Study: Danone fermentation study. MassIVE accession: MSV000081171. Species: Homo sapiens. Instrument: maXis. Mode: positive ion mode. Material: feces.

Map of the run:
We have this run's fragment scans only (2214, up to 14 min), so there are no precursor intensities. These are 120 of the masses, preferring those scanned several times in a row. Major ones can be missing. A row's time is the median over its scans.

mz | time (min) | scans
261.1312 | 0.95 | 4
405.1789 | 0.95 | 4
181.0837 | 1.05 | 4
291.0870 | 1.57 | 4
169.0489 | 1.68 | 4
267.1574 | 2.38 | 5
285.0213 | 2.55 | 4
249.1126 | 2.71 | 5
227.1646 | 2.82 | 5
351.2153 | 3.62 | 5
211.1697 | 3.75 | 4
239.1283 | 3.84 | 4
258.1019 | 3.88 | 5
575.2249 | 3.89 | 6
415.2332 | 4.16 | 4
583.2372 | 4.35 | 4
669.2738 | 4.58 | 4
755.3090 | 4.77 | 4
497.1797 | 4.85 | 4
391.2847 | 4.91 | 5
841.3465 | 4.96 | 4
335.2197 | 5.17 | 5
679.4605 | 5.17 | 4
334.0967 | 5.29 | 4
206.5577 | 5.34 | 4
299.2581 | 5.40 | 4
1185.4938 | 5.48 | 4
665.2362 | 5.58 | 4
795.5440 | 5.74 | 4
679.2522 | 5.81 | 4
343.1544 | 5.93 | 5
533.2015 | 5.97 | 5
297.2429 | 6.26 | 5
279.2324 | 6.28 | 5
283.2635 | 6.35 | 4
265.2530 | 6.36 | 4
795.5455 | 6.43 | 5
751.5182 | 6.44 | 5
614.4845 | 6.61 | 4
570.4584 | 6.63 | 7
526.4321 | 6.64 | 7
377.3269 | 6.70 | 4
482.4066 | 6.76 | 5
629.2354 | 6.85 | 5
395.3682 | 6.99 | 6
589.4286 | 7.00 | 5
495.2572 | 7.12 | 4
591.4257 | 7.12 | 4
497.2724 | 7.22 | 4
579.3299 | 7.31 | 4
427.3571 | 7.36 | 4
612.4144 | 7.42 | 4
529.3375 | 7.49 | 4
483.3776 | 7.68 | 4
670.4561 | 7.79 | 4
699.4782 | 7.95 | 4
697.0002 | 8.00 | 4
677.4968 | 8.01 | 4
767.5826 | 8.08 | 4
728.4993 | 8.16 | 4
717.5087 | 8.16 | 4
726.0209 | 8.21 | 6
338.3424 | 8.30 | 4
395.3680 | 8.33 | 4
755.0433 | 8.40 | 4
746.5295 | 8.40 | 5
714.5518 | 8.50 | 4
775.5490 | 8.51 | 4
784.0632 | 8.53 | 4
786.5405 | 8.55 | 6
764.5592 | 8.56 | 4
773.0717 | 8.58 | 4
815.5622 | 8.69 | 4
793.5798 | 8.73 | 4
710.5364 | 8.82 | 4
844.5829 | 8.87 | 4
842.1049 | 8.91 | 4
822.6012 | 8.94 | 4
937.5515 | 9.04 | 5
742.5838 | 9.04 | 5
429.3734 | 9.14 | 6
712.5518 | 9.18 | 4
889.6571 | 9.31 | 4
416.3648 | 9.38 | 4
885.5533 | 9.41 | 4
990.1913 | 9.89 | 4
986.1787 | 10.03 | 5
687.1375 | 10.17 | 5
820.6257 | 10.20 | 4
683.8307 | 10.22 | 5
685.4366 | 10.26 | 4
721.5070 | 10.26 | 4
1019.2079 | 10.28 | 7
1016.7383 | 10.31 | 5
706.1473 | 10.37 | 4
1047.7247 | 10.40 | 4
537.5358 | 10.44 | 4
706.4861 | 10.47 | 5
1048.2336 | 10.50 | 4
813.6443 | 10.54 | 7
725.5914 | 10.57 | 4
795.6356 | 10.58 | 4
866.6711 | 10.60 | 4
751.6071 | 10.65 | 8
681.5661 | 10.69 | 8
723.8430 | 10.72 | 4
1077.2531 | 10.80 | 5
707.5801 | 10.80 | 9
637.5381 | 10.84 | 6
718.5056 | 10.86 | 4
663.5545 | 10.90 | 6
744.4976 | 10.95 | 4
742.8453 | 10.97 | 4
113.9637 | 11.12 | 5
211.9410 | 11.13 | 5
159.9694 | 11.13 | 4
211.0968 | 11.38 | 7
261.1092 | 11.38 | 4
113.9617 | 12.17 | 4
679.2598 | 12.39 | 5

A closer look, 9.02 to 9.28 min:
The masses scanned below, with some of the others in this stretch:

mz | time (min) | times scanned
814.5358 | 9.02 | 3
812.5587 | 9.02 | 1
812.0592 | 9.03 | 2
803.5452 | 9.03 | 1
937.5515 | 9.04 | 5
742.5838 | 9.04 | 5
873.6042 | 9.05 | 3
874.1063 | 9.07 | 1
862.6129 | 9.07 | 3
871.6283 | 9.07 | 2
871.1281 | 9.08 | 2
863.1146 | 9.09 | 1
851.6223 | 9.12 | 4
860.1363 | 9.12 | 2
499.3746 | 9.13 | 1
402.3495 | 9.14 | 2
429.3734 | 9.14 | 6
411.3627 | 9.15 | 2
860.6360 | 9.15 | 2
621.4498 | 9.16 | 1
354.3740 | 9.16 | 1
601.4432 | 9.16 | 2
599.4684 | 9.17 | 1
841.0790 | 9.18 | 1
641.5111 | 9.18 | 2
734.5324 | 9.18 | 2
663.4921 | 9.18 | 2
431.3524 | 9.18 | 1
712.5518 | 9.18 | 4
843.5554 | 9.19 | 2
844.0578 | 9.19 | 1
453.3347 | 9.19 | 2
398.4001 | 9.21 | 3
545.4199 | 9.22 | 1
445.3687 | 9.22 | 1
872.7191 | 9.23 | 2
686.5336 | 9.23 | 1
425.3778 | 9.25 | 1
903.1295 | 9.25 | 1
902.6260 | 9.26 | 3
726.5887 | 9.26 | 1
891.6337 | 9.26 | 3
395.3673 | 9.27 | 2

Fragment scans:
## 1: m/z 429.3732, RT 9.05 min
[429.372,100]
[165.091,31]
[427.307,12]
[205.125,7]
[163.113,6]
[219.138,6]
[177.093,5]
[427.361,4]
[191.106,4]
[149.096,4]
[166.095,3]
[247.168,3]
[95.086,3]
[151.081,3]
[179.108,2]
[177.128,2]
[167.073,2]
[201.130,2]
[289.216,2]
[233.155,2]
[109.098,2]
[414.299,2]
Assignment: Ion formula C29H49O2+; adduct and structure open. Estimated probability 0.94. Class: Prenol lipids. This scan alone may not settle the call.
Assigned peaks:
  95.086: C7H11+
  149.096: C10H13O+
  165.091: C10H13O2+
  177.128: C12H17O+
  179.108: C11H15O2+
  219.138: C14H19O2+
  289.216: C19H29O2+
  429.372: C29H49O2+ (precursor)

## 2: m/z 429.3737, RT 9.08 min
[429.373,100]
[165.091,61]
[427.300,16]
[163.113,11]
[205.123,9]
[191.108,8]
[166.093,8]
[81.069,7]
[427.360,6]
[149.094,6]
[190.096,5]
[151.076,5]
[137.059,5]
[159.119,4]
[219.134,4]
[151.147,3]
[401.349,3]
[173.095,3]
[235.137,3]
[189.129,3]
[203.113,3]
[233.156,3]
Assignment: Best ion formula, uncertain: C29H49O2+. Estimated probability 0.90.
Assigned peaks:
  81.069: C6H9+
  137.059: C8H9O2+
  151.076: C9H11O2+
  163.113: C11H15O+
  165.091: C10H13O2+
  205.123: C13H17O2+
  429.373: C29H49O2+ (precursor)

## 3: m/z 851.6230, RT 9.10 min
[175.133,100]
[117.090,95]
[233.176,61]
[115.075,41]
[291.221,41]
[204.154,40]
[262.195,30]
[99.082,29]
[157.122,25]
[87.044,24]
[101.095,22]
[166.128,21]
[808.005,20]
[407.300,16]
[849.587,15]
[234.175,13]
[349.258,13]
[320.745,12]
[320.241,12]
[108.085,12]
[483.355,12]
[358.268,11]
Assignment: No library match. No confident formula. Low-mass fragments fit 157.122 C9H17O2+, 87.044 C4H7O2+.

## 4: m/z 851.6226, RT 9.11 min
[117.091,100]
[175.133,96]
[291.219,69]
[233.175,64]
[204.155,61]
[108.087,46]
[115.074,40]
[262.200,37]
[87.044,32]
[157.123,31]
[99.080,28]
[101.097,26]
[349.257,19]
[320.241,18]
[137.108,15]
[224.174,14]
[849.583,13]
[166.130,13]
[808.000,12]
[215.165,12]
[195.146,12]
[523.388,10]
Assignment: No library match. No confident formula. Low-mass fragments fit 157.123 C9H17O2+, 117.091 C6H13O2+, 99.080 C6H11O+, 87.044 C4H7O2+.

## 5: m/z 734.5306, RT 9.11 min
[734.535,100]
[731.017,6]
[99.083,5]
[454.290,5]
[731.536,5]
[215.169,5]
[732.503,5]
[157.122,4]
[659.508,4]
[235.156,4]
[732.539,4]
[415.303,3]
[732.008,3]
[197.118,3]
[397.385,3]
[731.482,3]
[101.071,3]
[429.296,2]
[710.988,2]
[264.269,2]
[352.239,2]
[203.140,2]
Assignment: Ion formula C44H73NNaO6+; adduct and structure open. Another ion of the same compound would help confirm this.

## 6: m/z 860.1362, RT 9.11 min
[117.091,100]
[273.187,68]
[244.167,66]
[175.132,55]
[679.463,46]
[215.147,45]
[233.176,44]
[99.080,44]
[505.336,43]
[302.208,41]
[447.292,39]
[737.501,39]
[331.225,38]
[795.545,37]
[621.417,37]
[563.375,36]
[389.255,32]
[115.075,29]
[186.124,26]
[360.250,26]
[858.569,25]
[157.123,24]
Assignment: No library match. No confident formula. Low-mass fragments fit 115.075 C6H11O2+.

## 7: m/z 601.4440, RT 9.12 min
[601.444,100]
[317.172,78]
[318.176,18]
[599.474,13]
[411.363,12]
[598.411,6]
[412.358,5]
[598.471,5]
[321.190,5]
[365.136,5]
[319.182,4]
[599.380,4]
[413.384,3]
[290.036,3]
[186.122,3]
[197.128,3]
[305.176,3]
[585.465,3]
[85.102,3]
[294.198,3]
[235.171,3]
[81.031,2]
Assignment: Best ion formula, uncertain: C37H61O6+. This scan alone may not settle the call.

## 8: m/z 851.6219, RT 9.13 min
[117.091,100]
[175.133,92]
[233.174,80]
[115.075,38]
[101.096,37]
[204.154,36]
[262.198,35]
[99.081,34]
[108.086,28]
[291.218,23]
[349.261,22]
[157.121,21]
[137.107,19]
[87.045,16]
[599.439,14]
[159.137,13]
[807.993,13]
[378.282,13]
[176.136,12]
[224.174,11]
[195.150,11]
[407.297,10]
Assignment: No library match. No confident formula. Low-mass fragments fit 137.107 C8H13N2+, 117.091 C6H13O2+, 115.075 C6H11O2+, 101.096 C6H13O+.

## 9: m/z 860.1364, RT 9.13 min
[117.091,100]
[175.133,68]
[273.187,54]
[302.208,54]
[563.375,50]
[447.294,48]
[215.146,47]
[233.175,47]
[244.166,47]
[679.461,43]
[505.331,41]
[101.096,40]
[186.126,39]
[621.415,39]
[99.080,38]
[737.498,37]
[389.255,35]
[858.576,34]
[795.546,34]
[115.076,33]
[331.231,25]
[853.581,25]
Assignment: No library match. No confident formula. Low-mass fragments fit 117.091 C6H13O2+, 101.096 C6H13O+.

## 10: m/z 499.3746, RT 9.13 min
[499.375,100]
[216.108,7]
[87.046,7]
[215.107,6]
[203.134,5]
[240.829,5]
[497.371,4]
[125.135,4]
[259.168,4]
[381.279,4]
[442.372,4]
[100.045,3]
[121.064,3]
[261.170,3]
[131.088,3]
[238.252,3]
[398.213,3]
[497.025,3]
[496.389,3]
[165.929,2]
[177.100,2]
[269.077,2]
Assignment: Best ion formula, uncertain: C30H52NaO4+. This scan alone may not settle the call.

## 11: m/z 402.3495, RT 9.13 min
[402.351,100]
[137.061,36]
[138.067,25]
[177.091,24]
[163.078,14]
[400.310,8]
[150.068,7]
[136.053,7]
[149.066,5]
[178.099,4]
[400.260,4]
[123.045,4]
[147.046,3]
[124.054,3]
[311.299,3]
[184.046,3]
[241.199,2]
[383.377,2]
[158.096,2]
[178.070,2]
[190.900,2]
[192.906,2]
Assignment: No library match. Ranked ion formulas (unconfirmed): C23H49NO2P+, score 0.11. Low-mass fragments fit 123.045 C7H7O2+.

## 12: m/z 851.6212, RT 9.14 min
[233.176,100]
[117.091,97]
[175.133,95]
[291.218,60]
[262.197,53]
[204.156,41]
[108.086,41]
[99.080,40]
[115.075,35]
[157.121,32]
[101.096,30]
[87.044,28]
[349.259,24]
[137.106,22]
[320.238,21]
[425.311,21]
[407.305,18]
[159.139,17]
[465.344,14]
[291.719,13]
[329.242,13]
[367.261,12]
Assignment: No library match. No confident formula. Low-mass fragments fit 117.091 C6H13O2+, 101.096 C6H13O+, 87.044 C4H7O2+.

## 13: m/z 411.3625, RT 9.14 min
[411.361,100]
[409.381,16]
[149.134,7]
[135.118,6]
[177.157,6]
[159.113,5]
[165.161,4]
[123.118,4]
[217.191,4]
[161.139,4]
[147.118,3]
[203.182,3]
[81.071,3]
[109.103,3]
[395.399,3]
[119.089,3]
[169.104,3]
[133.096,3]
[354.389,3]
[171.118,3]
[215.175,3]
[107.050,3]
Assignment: Best ion formula, uncertain: C29H47O+.

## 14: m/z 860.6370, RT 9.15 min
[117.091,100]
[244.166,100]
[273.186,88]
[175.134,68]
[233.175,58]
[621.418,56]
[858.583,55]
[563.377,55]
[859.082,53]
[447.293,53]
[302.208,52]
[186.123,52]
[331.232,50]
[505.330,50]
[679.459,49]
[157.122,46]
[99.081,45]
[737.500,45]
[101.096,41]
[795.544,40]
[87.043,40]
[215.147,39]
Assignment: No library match. No confident formula. Low-mass fragments fit 157.122 C9H17O2+, 117.091 C6H13O2+, 101.096 C6H13O+.

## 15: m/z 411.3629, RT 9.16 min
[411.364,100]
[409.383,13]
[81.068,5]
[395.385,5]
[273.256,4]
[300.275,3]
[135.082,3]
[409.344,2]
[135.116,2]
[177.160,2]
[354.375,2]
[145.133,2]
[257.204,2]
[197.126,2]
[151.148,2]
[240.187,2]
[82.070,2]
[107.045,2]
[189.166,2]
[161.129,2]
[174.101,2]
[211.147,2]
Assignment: Ion formula C29H47O+; adduct and structure open. This scan alone may not settle the call.

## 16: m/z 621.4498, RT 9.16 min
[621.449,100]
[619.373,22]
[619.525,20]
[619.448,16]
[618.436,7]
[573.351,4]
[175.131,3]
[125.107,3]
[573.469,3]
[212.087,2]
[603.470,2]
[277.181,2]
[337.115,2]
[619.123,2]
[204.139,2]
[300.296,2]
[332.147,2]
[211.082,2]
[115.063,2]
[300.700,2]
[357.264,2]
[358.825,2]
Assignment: Best ion formula, uncertain: C38H62NaO5+. Another ion of the same compound would help confirm this.

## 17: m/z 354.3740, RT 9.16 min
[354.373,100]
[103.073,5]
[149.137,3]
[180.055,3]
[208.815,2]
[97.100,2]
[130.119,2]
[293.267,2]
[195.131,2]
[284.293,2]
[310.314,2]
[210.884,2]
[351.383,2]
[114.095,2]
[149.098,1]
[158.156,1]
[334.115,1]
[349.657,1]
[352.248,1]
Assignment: Best ion formula, uncertain: C23H48NO+. This scan alone may not settle the call.

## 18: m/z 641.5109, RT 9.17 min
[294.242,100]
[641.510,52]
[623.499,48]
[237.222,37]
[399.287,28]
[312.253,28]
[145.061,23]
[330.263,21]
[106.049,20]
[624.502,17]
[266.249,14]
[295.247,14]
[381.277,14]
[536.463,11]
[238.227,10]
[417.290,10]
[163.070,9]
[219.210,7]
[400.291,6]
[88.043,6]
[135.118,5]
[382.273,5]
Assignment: Ion C36H69N2O7+, likely [M+H]+ of C36H68N2O7; structure open. Estimated probability 0.99. Class: Carboxylic acids and derivatives.
Assigned peaks:
  145.061: C5H9N2O3+
  237.222: C16H29O+
  266.249: C17H32NO+
  294.242: C18H32NO2+
  312.253: C18H34NO3+
  330.263: C18H36NO4+
  623.499: C36H67N2O6+ (H2O lost)
  641.510: C36H69N2O7+ (precursor)
Chance of each structure for C36H68N2O7 [M+H]+:
  Topostin D (D640), CCCCCCCCCCCCCC(CC(=O)NCC(=O)NC(CO)C(=O)O)OC(=O)CCCCCCCCCCCC(C)C (14%)
  CC(C)CCCCCCCCCCCC(=O)OC(CCCCCCCCCCC(C)C)CC(=O)NCC(=O)NC(CO)C(=O)O (14%)
  NAGlySer 15:0/16:0, CCCCCCCCCCCCCCC(=O)OC(CCCCCCCC)CCCCCCC(=O)NCC(=O)NC(CO)C(=O)O (4%)
  not listed (68%)

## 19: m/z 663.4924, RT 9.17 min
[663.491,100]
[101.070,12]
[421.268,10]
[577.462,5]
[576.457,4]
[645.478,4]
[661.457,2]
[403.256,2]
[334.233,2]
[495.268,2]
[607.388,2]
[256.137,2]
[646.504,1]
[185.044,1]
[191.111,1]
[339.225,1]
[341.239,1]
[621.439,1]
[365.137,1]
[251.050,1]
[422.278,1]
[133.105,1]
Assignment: Appears at about the same time as scan 18, and the two masses fit one molecule, C36H68N2O7, as [M+H]+ there and [M+Na]+ here. The ion is then C36H68N2NaO7+.

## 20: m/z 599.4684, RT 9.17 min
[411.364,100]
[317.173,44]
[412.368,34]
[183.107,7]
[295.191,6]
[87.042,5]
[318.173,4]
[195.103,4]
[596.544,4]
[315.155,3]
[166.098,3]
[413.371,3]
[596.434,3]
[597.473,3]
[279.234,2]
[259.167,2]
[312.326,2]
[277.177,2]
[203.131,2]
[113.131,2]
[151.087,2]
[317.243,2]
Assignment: Best ion formula, uncertain: C38H63O5+. This scan alone may not settle the call. Estimated probability 0.71.
Assigned peaks:
  295.191: C17H27O4+
  411.364: C29H47O+

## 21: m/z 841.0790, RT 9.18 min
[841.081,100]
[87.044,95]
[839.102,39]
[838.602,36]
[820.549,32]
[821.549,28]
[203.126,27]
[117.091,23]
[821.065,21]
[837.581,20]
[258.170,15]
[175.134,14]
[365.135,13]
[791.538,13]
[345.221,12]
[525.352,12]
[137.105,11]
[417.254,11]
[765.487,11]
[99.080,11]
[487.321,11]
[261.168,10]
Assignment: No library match. No confident formula. Low-mass fragments fit 117.091 C6H13O2+, 99.080 C6H11O+, 87.044 C4H7O2+.

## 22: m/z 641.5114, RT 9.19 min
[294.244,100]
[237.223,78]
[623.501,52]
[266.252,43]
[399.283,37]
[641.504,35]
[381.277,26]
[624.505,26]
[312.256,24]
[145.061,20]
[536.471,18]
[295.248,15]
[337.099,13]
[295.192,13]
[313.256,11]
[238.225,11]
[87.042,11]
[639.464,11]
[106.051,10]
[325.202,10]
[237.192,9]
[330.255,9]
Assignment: Ion C36H69N2O7+, likely [M+H]+ of C36H68N2O7; structure open.

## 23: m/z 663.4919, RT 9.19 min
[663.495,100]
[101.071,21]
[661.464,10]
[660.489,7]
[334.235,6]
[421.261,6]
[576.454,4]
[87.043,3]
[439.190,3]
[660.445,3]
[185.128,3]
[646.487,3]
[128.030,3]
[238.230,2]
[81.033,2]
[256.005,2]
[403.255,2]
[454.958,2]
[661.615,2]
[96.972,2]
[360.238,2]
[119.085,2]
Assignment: Appears at about the same time as scan 18, and together they fit one molecule, C36H68N2O7, as [M+H]+ there and [M+Na]+ here. That would make the ion C36H68N2NaO7+.

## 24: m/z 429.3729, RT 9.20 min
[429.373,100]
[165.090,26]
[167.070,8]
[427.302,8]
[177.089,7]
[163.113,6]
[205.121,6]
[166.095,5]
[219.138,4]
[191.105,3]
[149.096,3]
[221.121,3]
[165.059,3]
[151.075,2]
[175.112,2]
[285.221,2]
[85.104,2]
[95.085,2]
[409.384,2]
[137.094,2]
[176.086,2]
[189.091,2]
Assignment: Ion formula C29H49O2+; adduct and structure open. This scan alone may not settle the call.

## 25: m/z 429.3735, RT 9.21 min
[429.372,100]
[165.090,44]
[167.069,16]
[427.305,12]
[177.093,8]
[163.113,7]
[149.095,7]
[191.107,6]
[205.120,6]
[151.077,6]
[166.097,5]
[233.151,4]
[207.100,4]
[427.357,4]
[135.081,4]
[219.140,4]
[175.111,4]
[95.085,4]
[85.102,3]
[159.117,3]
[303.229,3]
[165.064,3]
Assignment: Ion formula C29H49O2+; adduct and structure open. This scan alone may not settle the call. Estimated probability 0.97.
Assigned peaks:
  85.102: C6H13+
  95.085: C7H11+
  135.081: C9H11O+
  149.095: C10H13O+
  159.117: C12H15+
  163.113: C11H15O+
  165.090: C10H13O2+
  175.111: C12H15O+
  191.107: C12H15O2+
  429.372: C29H49O2+ (precursor)

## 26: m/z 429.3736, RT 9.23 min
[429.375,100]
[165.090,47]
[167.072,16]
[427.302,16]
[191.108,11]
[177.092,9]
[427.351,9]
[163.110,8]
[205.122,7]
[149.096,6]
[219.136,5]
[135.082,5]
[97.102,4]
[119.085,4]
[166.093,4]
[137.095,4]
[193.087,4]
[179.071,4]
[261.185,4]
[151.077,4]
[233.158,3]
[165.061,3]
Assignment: Best ion formula, uncertain: C29H49O2+.

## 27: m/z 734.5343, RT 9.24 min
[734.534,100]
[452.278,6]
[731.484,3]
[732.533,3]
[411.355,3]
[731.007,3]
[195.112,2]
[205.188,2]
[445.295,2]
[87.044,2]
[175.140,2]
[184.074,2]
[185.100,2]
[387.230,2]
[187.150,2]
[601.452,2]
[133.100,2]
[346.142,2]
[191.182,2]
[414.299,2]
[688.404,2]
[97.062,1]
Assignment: Ion formula C44H73NNaO6+; adduct and structure open. Another ion of the same compound would help confirm this.

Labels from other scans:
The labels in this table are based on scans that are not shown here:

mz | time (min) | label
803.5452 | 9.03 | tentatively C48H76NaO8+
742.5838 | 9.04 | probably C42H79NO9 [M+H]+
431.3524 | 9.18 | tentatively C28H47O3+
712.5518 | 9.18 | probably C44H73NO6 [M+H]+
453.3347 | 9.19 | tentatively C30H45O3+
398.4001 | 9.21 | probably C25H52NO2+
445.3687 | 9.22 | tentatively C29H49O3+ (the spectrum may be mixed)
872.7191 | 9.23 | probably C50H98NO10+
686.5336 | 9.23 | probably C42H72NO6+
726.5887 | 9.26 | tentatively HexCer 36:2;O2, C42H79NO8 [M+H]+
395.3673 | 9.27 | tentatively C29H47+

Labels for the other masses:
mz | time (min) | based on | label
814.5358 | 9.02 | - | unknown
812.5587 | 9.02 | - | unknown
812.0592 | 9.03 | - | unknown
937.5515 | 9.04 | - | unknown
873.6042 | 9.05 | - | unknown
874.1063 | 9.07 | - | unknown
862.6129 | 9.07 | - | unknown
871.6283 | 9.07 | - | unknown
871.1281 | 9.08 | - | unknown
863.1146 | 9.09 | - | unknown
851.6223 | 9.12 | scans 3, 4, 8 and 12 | unknown
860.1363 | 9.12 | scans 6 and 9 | unknown
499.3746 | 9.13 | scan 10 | tentatively C30H52NaO4+
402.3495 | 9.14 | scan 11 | unknown
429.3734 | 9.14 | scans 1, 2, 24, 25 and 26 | probably C29H49O2+
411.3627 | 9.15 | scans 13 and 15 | tentatively C29H47O+
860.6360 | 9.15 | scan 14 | unknown
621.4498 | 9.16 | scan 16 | tentatively C38H62NaO5+
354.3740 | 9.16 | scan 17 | tentatively C23H48NO+
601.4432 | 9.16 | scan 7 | tentatively C37H61O6+
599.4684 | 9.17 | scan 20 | tentatively C38H63O5+
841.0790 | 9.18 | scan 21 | unknown
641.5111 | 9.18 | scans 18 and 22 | probably C36H68N2O7 [M+H]+
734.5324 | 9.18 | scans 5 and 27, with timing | probably [M+Na]+ of the molecule that gives 712.5518 (C44H73NO6)
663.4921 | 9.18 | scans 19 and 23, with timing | probably [M+Na]+ of the molecule that gives 641.5111 (C36H68N2O7)
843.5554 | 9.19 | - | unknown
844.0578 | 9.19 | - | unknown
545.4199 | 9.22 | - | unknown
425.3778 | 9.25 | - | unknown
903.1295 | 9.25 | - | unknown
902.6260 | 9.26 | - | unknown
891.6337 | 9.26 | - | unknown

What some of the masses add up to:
- At 9.18 min, 2 masses probably come from one molecule, C36H68N2O7: 641.5111 [M+H]+ and 663.4921 [M+Na]+.
- At 9.18 min, 2 masses probably come from one molecule, C44H73NO6: 712.5518 [M+H]+ and 734.5324 [M+Na]+.